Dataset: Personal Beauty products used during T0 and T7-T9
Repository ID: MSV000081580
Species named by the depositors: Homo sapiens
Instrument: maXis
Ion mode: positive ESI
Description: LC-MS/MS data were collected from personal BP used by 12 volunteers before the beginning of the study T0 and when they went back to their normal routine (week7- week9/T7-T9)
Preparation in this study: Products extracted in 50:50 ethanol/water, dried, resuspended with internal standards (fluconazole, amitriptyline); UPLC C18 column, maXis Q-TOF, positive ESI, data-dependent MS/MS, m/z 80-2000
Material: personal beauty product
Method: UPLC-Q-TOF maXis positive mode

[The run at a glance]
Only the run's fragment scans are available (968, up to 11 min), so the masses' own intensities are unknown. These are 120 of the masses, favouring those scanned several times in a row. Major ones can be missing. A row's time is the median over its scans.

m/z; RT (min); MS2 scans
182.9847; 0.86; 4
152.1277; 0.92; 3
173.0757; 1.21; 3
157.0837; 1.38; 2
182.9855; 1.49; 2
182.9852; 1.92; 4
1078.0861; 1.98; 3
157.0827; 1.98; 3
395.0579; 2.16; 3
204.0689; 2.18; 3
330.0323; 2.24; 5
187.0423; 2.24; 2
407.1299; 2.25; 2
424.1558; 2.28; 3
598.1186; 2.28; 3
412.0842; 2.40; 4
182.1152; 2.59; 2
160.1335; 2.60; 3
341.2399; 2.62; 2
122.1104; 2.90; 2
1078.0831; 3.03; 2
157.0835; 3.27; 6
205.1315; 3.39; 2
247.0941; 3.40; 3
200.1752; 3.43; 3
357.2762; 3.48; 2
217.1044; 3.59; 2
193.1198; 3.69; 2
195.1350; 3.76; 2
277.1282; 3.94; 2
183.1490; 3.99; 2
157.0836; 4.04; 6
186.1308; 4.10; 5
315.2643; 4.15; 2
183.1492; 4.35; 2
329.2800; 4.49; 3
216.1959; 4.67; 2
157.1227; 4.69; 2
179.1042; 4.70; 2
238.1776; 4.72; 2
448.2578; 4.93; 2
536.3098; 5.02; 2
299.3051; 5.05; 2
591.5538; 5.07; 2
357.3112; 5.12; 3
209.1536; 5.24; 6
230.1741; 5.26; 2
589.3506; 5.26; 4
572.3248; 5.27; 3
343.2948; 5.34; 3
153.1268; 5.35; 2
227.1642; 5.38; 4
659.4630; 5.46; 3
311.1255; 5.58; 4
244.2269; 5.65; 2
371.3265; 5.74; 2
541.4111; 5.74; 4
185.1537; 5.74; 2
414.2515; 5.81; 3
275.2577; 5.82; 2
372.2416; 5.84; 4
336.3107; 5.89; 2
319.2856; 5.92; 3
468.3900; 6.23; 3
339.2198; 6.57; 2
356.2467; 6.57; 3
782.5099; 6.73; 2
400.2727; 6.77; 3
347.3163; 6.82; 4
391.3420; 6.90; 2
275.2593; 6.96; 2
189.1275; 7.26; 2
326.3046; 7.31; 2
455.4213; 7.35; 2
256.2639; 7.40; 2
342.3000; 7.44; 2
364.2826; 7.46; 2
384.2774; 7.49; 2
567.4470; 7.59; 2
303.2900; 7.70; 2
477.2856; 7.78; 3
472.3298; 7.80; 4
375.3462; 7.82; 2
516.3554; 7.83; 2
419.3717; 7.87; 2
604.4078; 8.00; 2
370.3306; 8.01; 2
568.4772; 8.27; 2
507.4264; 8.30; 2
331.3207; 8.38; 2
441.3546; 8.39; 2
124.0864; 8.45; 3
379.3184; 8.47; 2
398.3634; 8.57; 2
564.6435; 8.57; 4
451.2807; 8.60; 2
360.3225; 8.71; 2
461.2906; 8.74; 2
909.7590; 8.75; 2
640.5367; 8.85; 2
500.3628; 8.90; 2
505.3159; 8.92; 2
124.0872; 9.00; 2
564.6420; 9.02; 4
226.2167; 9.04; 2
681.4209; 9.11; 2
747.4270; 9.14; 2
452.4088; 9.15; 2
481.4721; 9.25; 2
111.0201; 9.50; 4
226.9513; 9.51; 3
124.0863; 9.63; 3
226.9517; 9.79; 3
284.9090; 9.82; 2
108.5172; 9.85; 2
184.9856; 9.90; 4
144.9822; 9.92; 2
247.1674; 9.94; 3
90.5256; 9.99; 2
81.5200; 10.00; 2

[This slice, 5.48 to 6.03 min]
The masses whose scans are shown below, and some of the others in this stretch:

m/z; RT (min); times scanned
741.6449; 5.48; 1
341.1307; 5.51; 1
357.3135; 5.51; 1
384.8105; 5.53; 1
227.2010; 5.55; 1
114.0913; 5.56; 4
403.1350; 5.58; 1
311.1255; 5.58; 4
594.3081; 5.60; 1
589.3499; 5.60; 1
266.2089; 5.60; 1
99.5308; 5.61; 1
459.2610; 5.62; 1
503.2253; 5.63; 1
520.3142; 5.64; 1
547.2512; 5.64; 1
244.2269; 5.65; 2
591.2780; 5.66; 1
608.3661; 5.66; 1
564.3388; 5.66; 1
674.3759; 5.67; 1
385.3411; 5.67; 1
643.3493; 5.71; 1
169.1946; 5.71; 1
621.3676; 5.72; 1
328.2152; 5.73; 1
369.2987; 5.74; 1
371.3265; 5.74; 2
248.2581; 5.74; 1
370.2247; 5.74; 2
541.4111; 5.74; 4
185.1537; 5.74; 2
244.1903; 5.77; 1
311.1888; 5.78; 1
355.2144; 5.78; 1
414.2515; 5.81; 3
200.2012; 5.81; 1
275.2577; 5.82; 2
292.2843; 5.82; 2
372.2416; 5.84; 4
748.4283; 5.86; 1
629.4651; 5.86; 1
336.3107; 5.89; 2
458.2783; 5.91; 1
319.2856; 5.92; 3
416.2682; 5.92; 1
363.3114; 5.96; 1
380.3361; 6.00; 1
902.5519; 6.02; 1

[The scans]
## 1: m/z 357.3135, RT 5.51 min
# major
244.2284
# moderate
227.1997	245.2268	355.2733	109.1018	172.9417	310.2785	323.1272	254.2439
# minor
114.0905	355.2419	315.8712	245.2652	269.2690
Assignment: Small ions: 109.1018 C8H13+. Formula candidates: C20H41N2O3+, score 0.13.

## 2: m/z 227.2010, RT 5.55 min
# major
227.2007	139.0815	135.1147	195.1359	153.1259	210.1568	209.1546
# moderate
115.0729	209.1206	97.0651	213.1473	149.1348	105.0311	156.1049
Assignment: Tentative composition C14H27O2+. This ion alone may not settle the call. Some main peaks are unassigned, so the spectrum may be mixed.

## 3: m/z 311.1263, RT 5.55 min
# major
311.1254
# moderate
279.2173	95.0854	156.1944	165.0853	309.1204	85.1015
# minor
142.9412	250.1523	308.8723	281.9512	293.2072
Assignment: Tentative composition C19H19O4+. The call may need more than this one scan.

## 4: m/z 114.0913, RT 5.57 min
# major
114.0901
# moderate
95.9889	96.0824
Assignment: The ion is C6H12NO+. A better scan would help confirm this.

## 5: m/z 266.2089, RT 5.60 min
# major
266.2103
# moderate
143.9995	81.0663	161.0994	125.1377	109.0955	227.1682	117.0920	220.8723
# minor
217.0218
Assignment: Tentative composition C14H29NNaO2+. This ion alone may not settle the call.

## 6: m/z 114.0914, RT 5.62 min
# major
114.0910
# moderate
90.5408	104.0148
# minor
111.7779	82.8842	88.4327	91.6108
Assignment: Tentative composition C6H12NO+. A better scan would help confirm this.

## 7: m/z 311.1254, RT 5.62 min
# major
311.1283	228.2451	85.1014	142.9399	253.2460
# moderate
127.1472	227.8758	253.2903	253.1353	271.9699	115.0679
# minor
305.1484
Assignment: Small ions: 127.1472 C9H19+, 85.1014 C6H13+.

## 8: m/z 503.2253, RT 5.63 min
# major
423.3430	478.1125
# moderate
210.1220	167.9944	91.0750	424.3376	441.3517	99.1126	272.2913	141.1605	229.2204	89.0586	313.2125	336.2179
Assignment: Small ions: 91.0750 C4H11O2+, 89.0586 C4H9O2+.

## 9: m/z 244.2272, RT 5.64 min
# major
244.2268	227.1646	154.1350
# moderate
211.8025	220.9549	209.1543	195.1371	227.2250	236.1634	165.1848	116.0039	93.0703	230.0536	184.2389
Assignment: Tentative composition C14H30NO2+. A better scan would help confirm this. Some main peaks are unassigned, so the spectrum may be mixed.

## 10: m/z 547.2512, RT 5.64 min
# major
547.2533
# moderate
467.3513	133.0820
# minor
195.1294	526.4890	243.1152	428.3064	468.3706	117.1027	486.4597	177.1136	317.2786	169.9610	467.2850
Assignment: Mass differences fit HPO3 to 467.2850. Small ions: 117.1027 C5H13N2O+.

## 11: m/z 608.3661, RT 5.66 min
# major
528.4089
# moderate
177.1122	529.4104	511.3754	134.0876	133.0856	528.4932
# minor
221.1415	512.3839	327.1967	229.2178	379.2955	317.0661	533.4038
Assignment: Mass differences fit SO3 to 528.4089.

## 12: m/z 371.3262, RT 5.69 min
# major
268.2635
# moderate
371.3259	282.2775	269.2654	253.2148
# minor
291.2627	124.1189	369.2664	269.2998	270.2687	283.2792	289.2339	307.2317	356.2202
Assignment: Tentative composition C21H43N2O3+. A better scan would help confirm this.
Peak assignments:
- 253.2148 C16H29O2+
- 268.2635 C17H34NO+
- 282.2775 C18H36NO+ (loss of C3H7NO2)
- 291.2627 C15H35N2O3+ (loss of C6H8)
- 371.3259 C21H43N2O3+ precursor

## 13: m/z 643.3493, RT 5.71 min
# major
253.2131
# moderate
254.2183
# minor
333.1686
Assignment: The ion is C28H60NaO10S2+.
Peak assignments:
- 253.2131 C14H30NaO2+

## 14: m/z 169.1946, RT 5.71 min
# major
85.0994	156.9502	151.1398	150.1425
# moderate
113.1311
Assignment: Tentative composition C12H25+. Some main peaks are unassigned, so the spectrum may be mixed.

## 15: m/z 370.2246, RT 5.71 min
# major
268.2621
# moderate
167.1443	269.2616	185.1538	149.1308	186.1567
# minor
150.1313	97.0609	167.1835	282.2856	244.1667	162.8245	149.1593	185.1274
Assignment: Mass differences fit C8H13NO5 to 167.1443. Small ions: 167.1443 C11H19O+.

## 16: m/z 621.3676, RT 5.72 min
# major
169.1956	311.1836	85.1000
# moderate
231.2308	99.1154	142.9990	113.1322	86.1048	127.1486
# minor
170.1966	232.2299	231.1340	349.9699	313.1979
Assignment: Tentative composition C28H61O10S2+.
Peak assignments:
- 85.1000 C6H13+
- 99.1154 C7H15+
- 113.1322 C8H17+
- 127.1486 C9H19+
- 142.9990 C6H7S2+
- 169.1956 C12H25+
- 231.2308 C14H31O2+

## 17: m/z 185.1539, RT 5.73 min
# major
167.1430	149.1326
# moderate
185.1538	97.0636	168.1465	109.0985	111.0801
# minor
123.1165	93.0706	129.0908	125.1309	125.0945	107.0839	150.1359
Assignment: [M+H]+ of C11H20O2; probably delta-Undecalactone, CCCCCCC1CCCC(=O)O1 or a near isomer.
Peak assignments:
- 93.0706 C7H9+
- 97.0636 C6H9O+ (loss of C5H12O)
- 111.0801 C7H11O+ (loss of C4H10O)
- 123.1165 C9H15+ (loss of C2H6O2)
- 129.0908 C7H13O2+ (loss of C4H8)
- 149.1326 C11H17+ (loss of 2 H2O)
- 167.1430 C11H19O+ (loss of H2O)
- 185.1538 C11H21O2+ precursor
Structure candidates for C11H20O2 [M+H]+, most likely first:
- delta-Undecalactone, CCCCCCC1CCCC(=O)O1 39%
- CCCCCCC1(C)CCC(=O)O1 7%
- something else 54%

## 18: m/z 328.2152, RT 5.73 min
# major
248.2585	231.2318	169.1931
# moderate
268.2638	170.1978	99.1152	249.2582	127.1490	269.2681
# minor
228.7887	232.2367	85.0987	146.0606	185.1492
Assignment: Mass differences fit SO3 to 248.2585. Small ions: 127.1490 C9H19+.

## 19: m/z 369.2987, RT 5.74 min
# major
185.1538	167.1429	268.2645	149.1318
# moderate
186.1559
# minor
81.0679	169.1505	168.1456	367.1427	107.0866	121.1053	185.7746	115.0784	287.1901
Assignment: Elutes with scan 17, and the two masses fit one molecule, C11H20O2, as [M+H]+ there and [2M+H]+ here. That would make the ion C22H41O4+.
Peak assignments:
- 107.0866 C8H11+
- 149.1318 C11H17+
- 167.1429 C11H19O+
- 185.1538 C11H21O2+

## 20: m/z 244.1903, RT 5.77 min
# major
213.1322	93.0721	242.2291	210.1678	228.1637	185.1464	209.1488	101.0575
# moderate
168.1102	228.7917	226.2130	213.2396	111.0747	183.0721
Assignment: The ion is C13H26NO3+. A better scan would help confirm this. Some main peaks are unassigned, so the spectrum may be mixed.

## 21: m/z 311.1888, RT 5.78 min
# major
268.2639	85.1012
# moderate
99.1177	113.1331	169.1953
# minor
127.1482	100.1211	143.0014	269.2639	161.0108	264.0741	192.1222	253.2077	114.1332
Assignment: Small ions: 169.1953 C12H25+, 127.1482 C9H19+, 113.1331 C8H17+, 99.1177 C7H15+, 85.1012 C6H13+.

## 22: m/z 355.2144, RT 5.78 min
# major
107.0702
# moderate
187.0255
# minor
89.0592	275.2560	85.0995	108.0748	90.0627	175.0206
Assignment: [M+H]+ of C16H34O6S; probably 2-(2-dodecoxyethoxy)ethyl hydrogen sulfate, CCCCCCCCCCCCOCCOCCOS(=O)(=O)O or a near isomer.
Peak assignments:
- 89.0592 C4H9O2+
- 107.0702 C4H11O3+
- 187.0255 C4H11O6S+
- 275.2560 C16H35O3+ (loss of SO3)

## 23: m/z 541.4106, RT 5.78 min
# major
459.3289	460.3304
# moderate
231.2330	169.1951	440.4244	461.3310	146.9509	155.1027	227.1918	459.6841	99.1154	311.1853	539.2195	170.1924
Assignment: Small ions: 169.1951 C12H25+, 99.1154 C7H15+.

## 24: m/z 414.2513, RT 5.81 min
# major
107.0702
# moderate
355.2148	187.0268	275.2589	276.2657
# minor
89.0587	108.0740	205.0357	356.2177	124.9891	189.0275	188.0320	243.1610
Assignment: C18H40NO7S+; most likely C18H36O7S as [M+NH4]+. No structure assigned.
Peak assignments:
- 89.0587 C4H9O2+
- 107.0702 C4H11O3+
- 124.9891 C2H5O4S+
- 187.0268 C4H11O6S+
- 275.2589 C16H35O3+
- 355.2148 C16H35O6S+ (loss of C2H5NO)
Structure candidates for C18H36O7S [M+NH4]+, most likely first:
- CCCCCCCCCCCCOCCOCCOS(=O)(=O)OC(C)=O (in silico) 16%
- something else 84%

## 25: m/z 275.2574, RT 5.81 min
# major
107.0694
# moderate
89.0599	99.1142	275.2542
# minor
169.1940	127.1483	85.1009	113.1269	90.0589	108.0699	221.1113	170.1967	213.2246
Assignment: C16H35O3+; most likely C16H34O3 as [M+H]+. No structure assigned. Class: Organooxygen compounds.
Peak assignments:
- 85.1009 C6H13+
- 107.0694 C4H11O3+
- 127.1483 C9H19+
- 169.1940 C12H25+
Structure candidates for C16H34O3 [M+H]+, most likely first:
- 2-(2-dodecoxyethoxy)ethanol, CCCCCCCCCCCCOCCOCCO 62%
- something else 38%

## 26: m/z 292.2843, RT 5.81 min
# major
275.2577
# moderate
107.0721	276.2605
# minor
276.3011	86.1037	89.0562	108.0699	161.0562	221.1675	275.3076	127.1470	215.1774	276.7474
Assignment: Comes out with scan 25, and together they fit one molecule, C16H34O3, as [M+H]+ there and [M+NH4]+ here. [M+NH4]+ of C16H34O3; a weak lead is 2-(2-dodecoxyethoxy)ethanol, CCCCCCCCCCCCOCCOCCO or something close to it. A better scan would help confirm this.
Peak assignments:
- 127.1470 C9H19+
- 275.2577 C16H35O3+ (loss of NH3)

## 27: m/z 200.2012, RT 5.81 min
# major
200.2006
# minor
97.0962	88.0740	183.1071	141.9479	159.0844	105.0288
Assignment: Tentative composition C12H26NO+.

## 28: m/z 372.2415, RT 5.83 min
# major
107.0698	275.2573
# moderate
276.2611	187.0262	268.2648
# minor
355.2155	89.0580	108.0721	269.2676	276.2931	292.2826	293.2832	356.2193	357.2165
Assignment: Comes out with scan 22, and the two masses fit one molecule, C16H34O6S, as [M+H]+ there and [M+NH4]+ here. [M+NH4]+ of C16H34O6S; a weak lead is 2-(2-dodecoxyethoxy)ethyl hydrogen sulfate, CCCCCCCCCCCCOCCOCCOS(=O)(=O)O or something close to it. A better scan would help confirm this.
Peak assignments:
- 107.0698 C4H11O3+
- 187.0262 C4H11O6S+
- 275.2573 C16H35O3+ (loss of H3NO3S)
- 355.2155 C16H35O6S+ (loss of NH3)

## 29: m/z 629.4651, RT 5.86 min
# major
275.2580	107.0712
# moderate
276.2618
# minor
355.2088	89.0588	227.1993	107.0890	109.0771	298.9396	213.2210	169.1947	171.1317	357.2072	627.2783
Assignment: Small ions: 169.1947 C12H25+, 109.0771 C6H9N2+, 89.0588 C4H9O2+.

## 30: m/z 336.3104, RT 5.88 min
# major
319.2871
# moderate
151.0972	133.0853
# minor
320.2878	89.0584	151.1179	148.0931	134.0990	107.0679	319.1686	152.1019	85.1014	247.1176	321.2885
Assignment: The ion is C18H42NO4+. This ion alone may not settle the call.

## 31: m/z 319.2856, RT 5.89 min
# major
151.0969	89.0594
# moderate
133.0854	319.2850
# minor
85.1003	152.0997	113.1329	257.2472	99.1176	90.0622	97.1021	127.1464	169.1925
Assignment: The ion is C18H39O4+.
Peak assignments:
- 85.1003 C6H13+
- 97.1021 C7H13+
- 99.1176 C7H15+
- 113.1329 C8H17+
- 151.0969 C6H15O4+
- 257.2472 C16H33O2+ (loss of C2H6O2)
- 319.2850 C18H39O4+ precursor

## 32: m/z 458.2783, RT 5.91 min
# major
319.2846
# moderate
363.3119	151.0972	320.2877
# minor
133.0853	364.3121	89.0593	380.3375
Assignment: C20H44NO8S+; most likely C20H40O8S as [M+NH4]+. No structure assigned. A better scan would help confirm this.
Peak assignments:
- 89.0593 C4H9O2+
- 133.0853 C6H13O3+
- 151.0972 C6H15O4+
- 319.2846 C18H39O4+
- 363.3119 C20H43O5+ (loss of HNO3S)
Structure candidates for C20H40O8S [M+NH4]+, most likely first:
- CCCCCCCCCCCCOCCOCCOCCOS(=O)(=O)OC(C)=O (in silico) 15%
- something else 85%

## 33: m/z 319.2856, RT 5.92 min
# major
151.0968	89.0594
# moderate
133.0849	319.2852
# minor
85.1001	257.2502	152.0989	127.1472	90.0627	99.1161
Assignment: The ion is C18H39O4+.
Peak assignments:
- 85.1001 C6H13+
- 99.1161 C7H15+
- 127.1472 C9H19+
- 151.0968 C6H15O4+
- 319.2852 C18H39O4+ precursor

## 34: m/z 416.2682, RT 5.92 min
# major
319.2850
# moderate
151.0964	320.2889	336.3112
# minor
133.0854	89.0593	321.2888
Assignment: [M+NH4]+ of C18H38O7S; a weak lead is 2-[2-(2-dodecoxyethoxy)ethoxy]ethyl hydrogen sulfate, CCCCCCCCCCCCOCCOCCOCCOS(=O)(=O)O or something close to it.
Peak assignments:
- 89.0593 C4H9O2+
- 133.0854 C6H13O3+
- 151.0964 C6H15O4+
- 319.2850 C18H39O4+ (loss of H3NO3S)

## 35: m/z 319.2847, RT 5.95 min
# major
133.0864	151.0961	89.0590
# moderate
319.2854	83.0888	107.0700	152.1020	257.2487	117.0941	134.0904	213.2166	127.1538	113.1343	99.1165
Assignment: The ion is C18H39O4+. This ion alone may not settle the call.
Peak assignments:
- 99.1165 C7H15+
- 107.0700 C4H11O3+
- 151.0961 C6H15O4+
- 257.2487 C16H33O2+ (loss of C2H6O2)
- 319.2854 C18H39O4+ precursor

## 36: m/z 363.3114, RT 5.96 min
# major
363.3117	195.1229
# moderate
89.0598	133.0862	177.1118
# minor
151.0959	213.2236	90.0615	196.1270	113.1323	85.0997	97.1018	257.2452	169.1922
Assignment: C20H42O5, [M+H]+: 3,6,9,12-Tetraoxatetracosan-1-ol or an isomer (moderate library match). CCCCCCCCCCCCOCCOCCOCCOCCO The spectrum does not place double bonds or branches.
Peak assignments:
- 151.0959 C6H15O4+
- 195.1229 C8H19O5+
- 257.2452 C16H33O2+
- 363.3117 C20H43O5+ precursor

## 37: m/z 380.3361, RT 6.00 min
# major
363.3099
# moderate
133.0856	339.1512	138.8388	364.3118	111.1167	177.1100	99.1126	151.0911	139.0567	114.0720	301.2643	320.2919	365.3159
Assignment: Comes out with scan 36, and together they fit one molecule, C20H42O5, as [M+H]+ there and [M+NH4]+ here. [M+NH4]+ of C20H42O5; probably 3,6,9,12-Tetraoxatetracosan-1-ol, CCCCCCCCCCCCOCCOCCOCCOCCO or a near isomer. Some main peaks are unassigned, so the spectrum may be mixed.

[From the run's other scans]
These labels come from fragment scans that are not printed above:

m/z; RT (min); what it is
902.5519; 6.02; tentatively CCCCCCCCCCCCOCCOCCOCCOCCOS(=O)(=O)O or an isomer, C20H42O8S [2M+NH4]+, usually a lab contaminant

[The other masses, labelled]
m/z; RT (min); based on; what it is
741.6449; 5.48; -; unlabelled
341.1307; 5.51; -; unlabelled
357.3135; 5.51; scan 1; unlabelled
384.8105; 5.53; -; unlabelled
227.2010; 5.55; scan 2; tentatively C14H27O2+ (the spectrum may be mixed)
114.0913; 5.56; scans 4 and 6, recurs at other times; probably C6H12NO+ (perhaps background, or a peak's tail)
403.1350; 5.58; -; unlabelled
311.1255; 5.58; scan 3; tentatively C19H19O4+
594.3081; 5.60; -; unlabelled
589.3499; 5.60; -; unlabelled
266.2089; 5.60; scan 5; tentatively C14H29NNaO2+
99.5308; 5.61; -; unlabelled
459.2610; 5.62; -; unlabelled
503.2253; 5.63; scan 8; unlabelled
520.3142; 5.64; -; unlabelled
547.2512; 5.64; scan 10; unlabelled
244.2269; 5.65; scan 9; tentatively C14H30NO2+ (the spectrum may be mixed)
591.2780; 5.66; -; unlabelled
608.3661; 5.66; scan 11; unlabelled
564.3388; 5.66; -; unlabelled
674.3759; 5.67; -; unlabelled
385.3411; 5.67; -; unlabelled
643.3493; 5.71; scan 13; C28H60NaO10S2+
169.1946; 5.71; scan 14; tentatively C12H25+ (the spectrum may be mixed)
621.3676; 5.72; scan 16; tentatively C28H61O10S2+
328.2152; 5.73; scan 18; unlabelled
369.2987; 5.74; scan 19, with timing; probably [2M+H]+ of the molecule that gives 185.1537 (likely delta-Undecalactone or an isomer)
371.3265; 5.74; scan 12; tentatively C21H43N2O3+
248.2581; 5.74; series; probably a PEG-type polymer or detergent, in a series 44.026 Da apart in neutral mass
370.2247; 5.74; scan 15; unlabelled
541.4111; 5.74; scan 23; unlabelled
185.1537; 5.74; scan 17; likely delta-Undecalactone or an isomer, C11H20O2 [M+H]+
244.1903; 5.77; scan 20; probably C13H26NO3+ (the spectrum may be mixed)
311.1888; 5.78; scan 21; unlabelled
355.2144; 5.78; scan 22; likely 2-(2-dodecoxyethoxy)ethyl hydrogen sulfate or an isomer, C16H34O6S [M+H]+, usually a lab contaminant
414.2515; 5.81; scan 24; probably C18H36O7S [M+NH4]+
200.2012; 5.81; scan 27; tentatively C12H26NO+
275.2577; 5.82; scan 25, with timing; probably [M+H]+ of the molecule that gives 292.2843 (tentatively 2-(2-dodecoxyethoxy)ethanol or an isomer), usually a lab contaminant
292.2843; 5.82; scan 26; tentatively 2-(2-dodecoxyethoxy)ethanol or an isomer, C16H34O3 [M+NH4]+, usually a lab contaminant
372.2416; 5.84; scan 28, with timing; probably [M+NH4]+ of the molecule that gives 355.2144 (likely 2-(2-dodecoxyethoxy)ethyl hydrogen sulfate or an isomer), usually a lab contaminant
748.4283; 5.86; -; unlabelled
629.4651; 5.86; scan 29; unlabelled
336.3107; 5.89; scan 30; probably C18H42NO4+, in a PEG-type series, so probably a contaminant
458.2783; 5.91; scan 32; probably C20H40O8S [M+NH4]+
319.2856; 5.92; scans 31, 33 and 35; C18H39O4+
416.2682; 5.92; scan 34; tentatively 2-[2-(2-dodecoxyethoxy)ethoxy]ethyl hydrogen sulfate or an isomer, C18H38O7S [M+NH4]+, usually a lab contaminant
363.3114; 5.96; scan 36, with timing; probably [M+H]+ of the molecule that gives 380.3361 (likely 3,6,9,12-Tetraoxatetracosan-1-ol or an isomer), usually a lab contaminant
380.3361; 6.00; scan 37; likely 3,6,9,12-Tetraoxatetracosan-1-ol or an isomer, C20H42O5 [M+NH4]+ (the spectrum may be mixed), usually a lab contaminant

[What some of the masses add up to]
- At 5.74 min, 2 masses probably come from one molecule, likely delta-Undecalactone or an isomer (C11H20O2): 185.1537 [M+H]+ and 369.2987 [2M+H]+.
- At 5.78 min, 2 masses probably come from one molecule, likely 2-(2-dodecoxyethoxy)ethyl hydrogen sulfate or an isomer (C16H34O6S), usually a lab contaminant: 355.2144 [M+H]+ and 372.2416 [M+NH4]+.
- At 5.82 min, 2 masses probably come from one molecule, tentatively 2-(2-dodecoxyethoxy)ethanol or an isomer (C16H34O3), usually a lab contaminant: 292.2843 [M+NH4]+ and 275.2577 [M+H]+.
- At 6.00 min, 2 masses probably come from one molecule, likely 3,6,9,12-Tetraoxatetracosan-1-ol or an isomer (C20H42O5), usually a lab contaminant: 380.3361 [M+NH4]+ and 363.3114 [M+H]+.